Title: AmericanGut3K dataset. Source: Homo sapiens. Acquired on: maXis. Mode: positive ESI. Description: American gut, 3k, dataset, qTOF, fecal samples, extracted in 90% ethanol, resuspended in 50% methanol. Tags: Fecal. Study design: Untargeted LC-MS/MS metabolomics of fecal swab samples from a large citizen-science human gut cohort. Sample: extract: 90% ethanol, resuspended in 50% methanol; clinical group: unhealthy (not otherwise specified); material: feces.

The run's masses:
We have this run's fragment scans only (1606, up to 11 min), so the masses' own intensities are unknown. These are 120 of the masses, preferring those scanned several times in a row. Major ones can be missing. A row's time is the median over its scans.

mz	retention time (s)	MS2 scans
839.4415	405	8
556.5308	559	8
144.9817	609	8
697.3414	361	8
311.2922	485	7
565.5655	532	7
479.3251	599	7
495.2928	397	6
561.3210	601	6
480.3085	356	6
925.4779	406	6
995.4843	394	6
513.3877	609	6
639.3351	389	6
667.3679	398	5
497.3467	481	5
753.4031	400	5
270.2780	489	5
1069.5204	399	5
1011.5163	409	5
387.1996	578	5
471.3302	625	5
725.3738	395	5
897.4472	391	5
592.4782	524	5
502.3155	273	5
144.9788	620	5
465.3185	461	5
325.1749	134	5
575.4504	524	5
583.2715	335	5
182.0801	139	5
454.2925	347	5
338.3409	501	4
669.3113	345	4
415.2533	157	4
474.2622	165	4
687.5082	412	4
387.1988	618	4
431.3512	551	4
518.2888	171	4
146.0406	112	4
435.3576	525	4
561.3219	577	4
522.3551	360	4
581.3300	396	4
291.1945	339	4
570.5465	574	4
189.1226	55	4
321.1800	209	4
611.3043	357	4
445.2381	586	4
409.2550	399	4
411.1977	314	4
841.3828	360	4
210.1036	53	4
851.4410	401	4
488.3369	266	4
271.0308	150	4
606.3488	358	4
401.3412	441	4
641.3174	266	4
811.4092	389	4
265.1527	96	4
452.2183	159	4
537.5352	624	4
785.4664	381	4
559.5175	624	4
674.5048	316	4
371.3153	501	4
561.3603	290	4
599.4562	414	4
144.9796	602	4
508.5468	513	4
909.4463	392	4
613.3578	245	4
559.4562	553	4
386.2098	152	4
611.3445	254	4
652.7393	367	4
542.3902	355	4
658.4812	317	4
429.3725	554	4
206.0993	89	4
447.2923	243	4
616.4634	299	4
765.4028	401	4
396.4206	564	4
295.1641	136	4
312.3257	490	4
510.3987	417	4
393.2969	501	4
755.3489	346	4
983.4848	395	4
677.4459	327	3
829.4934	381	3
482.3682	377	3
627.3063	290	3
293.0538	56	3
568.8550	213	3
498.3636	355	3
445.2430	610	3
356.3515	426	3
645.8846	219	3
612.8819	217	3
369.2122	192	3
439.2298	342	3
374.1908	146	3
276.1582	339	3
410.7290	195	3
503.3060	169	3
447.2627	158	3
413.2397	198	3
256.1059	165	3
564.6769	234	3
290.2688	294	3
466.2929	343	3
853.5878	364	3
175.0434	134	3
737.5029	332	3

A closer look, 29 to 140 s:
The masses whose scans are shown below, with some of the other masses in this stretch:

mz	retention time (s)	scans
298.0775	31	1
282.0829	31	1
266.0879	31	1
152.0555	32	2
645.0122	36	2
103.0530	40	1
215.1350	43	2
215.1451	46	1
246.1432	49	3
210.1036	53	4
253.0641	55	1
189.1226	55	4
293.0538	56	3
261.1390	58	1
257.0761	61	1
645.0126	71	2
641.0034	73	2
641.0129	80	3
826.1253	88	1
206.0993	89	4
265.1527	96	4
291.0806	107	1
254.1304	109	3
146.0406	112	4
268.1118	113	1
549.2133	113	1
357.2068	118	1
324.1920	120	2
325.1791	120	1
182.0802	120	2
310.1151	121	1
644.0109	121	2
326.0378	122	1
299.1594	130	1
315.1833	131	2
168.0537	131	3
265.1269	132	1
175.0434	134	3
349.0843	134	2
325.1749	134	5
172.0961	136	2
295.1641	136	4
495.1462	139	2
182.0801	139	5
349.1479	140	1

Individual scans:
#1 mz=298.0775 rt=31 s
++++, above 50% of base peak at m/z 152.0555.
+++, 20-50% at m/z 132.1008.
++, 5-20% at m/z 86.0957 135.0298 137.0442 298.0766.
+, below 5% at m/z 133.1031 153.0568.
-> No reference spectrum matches. Tentative formulas, best first: C10H20NO5S2+ 0.40. Low-mass fragments fit 86.0957 C5H12N+.

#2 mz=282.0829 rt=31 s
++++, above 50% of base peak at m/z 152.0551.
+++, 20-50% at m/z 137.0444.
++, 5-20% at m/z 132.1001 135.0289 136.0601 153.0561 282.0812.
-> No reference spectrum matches. No formula scored well.

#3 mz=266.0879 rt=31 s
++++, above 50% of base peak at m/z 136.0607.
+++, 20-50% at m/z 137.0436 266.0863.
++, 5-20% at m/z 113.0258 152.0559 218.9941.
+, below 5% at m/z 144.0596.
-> Ion C10H12N5O4+, likely [M+H]+ of C10H11N5O4; structure open.

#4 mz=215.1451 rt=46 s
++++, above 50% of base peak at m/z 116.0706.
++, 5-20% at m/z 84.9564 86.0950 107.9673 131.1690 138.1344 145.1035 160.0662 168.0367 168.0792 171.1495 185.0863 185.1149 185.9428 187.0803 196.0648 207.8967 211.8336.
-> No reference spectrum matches. No formula scored well.

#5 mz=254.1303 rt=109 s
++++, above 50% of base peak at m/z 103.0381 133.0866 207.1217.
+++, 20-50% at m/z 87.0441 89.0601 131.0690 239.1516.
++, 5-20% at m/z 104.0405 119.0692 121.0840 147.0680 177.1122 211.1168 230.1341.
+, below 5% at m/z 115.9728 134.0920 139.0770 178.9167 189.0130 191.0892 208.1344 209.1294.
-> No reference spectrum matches. No formula scored well.

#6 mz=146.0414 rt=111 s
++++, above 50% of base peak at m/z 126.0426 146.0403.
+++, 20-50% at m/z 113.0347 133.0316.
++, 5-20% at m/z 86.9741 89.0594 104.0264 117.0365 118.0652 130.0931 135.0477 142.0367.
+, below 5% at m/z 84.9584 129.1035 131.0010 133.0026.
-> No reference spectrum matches. No formula scored well.

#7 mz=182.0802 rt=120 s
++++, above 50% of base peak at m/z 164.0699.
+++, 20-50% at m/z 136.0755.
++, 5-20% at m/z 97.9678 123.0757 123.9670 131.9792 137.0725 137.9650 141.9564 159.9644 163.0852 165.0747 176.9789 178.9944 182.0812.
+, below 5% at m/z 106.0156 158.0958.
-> Ion C9H12NO3+, likely [M+H]+ of C9H11NO3; structure open. This scan alone may not settle the call.
Assigned peaks: 136.0755: C8H10NO+ (CH2O2 lost); 164.0699: C9H10NO2+ (H2O lost); 182.0812: C9H12NO3+ (precursor)

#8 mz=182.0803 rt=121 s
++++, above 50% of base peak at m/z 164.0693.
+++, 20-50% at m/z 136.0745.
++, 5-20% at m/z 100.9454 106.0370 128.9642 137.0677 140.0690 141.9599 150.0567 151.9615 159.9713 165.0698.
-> Ion C9H12NO3+, likely [M+H]+ of C9H11NO3; structure open. This scan alone may not settle the call.
Assigned peaks: 136.0745: C8H10NO+ (CH2O2 lost); 164.0693: C9H10NO2+ (H2O lost)

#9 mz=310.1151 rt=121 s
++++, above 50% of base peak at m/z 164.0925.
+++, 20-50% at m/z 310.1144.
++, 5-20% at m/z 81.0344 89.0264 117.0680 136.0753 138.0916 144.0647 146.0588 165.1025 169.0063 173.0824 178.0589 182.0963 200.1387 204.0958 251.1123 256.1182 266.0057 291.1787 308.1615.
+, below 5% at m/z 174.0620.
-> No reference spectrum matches. No formula scored well. Low-mass fragments fit 144.0647 C6H10NO3+, 138.0916 C8H12NO+.

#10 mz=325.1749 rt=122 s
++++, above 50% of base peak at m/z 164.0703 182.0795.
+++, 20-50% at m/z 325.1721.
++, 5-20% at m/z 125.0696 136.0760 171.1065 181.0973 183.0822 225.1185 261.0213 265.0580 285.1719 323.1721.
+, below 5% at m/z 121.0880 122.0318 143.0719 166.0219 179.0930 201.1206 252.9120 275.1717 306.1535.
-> Tentative composition C16H25N2O5+. This scan alone may not settle the call.

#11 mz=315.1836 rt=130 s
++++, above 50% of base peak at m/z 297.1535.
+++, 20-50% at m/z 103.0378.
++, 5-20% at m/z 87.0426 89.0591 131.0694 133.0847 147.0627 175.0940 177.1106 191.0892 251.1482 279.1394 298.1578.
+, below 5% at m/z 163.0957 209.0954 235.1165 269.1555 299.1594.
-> Reads as magnesium adduct ion (MgC15H31O3S+).

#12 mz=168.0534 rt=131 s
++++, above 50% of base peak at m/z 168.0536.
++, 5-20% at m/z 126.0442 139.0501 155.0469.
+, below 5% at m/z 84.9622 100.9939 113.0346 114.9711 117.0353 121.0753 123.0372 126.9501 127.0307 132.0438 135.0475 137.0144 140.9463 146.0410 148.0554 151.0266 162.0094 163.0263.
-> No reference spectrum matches. No formula scored well. Neutral losses: NH3 to 151.0266.

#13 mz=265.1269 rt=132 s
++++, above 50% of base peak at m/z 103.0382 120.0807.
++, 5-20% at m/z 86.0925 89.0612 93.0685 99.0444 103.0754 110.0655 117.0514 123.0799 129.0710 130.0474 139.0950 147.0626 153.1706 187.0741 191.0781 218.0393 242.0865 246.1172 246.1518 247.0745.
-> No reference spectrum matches. No formula scored well. Low-mass fragments fit 103.0754 C5H11O2+, 103.0382 C4H7O3+, 99.0444 C5H7O2+.

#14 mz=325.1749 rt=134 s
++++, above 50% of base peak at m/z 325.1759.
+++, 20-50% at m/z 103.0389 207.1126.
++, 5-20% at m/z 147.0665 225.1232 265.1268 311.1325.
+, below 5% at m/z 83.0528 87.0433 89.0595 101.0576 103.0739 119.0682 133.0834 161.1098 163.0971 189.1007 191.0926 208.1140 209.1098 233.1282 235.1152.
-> Tentative composition C16H25N2O5+. This scan alone may not settle the call.
Assigned peaks: 87.0433: C4H7O2+; 89.0595: C4H9O2+; 103.0389: C4H7O3+; 147.0665: C9H9NO+•; 163.0971: C7H15O4+; 189.1007: C11H13N2O+; 191.0926: C11H13NO2+•; 207.1126: C11H15N2O2+; 225.1232: C11H17N2O3+; 325.1759: C16H25N2O5+ (precursor)

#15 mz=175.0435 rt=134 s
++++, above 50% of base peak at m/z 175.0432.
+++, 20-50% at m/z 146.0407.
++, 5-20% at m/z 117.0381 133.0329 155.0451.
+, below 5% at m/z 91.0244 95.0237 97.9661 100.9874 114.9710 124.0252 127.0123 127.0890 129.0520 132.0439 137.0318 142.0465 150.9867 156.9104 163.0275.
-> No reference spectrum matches. No formula scored well. Neutral losses: C2H2O to 133.0329.

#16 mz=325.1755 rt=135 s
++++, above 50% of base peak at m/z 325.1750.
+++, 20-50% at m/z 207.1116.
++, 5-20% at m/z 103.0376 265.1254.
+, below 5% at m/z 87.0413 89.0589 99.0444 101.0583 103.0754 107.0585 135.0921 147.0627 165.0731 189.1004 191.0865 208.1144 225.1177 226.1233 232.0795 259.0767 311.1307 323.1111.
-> Tentative composition C16H25N2O5+. This scan alone may not settle the call.

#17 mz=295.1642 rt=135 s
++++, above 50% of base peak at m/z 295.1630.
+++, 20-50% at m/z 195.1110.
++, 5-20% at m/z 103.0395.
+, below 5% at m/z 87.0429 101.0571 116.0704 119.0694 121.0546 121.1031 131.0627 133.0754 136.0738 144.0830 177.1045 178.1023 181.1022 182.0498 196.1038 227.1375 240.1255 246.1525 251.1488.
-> Tentative composition C15H23N2O4+. This scan alone may not settle the call.

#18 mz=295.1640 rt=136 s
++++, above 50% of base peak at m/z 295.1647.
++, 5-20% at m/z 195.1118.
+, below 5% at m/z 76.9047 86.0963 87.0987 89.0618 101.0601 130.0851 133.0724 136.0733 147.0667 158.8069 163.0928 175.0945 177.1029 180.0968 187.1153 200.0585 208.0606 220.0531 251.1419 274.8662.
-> Ion C15H23N2O4+, likely [M+H]+ of C15H22N2O4; structure open. This scan alone may not settle the call.
Assigned peaks: 86.0963: C5H12N+; 101.0601: C5H9O2+; 130.0851: C6H12NO2+; 195.1118: C10H15N2O2+; 208.0606: C10H10NO4+ (C5H13N lost); 295.1647: C15H23N2O4+ (precursor)

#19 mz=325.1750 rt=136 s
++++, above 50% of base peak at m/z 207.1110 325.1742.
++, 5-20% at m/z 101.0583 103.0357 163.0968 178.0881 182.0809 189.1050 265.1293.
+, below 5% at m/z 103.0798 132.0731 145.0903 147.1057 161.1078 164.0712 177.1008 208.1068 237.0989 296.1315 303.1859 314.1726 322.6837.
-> Tentative composition C16H25N2O5+. This scan alone may not settle the call.
Assigned peaks: 161.1078: C10H13N2+; 163.0968: C7H15O4+; 164.0712: C9H10NO2+; 182.0809: C9H12NO3+; 207.1110: C11H15N2O2+; 265.1293: C14H19NO4+•; 325.1742: C16H25N2O5+ (precursor)

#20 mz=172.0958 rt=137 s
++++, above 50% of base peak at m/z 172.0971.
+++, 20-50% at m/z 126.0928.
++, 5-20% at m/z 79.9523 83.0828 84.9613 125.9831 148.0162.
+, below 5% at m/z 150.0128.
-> The ion is C8H14NO3+. This scan alone may not settle the call.

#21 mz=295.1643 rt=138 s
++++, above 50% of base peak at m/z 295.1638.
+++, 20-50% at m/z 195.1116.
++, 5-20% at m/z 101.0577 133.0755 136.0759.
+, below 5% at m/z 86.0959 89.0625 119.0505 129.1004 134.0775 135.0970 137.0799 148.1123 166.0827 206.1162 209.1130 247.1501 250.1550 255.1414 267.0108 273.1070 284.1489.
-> Likely H-Tyr-Ile-OH, CCC(C)C(NC(=O)C(N)Cc1ccc(O)cc1)C(=O)O or a close isomer (C15H22N2O4, [M+H]+).
Structure candidates for C15H22N2O4 [M+H]+, most likely first: H-Tyr-Ile-OH, CCC(C)C(NC(=O)C(N)Cc1ccc(O)cc1)C(=O)O, p=0.43; something else, p=0.57
Assigned peaks: 86.0959: C5H12N+; 133.0755: C8H9N2+; 136.0759: C8H10NO+; 148.1123: C10H14N+; 195.1116: C10H15N2O2+; 206.1162: C12H16NO2+ (C3H7NO2 lost); 295.1638: C15H23N2O4+ (precursor)

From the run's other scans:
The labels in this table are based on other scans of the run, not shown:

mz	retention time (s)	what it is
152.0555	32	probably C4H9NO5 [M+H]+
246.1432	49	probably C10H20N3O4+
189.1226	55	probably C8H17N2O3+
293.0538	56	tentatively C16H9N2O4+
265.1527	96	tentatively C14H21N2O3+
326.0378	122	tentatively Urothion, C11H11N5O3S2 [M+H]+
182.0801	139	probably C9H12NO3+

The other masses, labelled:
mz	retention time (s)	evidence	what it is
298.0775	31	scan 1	no label
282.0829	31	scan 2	no label
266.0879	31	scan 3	probably C10H11N5O4 [M+H]+
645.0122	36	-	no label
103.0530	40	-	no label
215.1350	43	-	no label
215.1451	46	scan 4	no label
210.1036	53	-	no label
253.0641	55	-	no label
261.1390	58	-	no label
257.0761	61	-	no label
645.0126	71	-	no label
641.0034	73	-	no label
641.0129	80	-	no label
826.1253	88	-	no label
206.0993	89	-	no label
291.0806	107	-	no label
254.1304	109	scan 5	no label
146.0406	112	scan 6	no label
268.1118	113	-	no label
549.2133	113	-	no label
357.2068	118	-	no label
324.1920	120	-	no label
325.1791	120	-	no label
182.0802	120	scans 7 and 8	probably C9H11NO3 [M+H]+
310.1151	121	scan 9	no label
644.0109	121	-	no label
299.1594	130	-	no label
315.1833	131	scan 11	probably a magnesium adduct ion, in a PEG-type series, so probably a contaminant
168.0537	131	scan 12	no label
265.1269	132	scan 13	no label
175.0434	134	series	probably an ethoxylated polymer, one of a series 44.026 Da apart in neutral mass
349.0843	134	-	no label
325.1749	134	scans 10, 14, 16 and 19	tentatively C16H25N2O5+
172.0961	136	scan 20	probably C8H14NO3+
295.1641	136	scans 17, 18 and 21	likely H-Tyr-Ile-OH or an isomer, C15H22N2O4 [M+H]+
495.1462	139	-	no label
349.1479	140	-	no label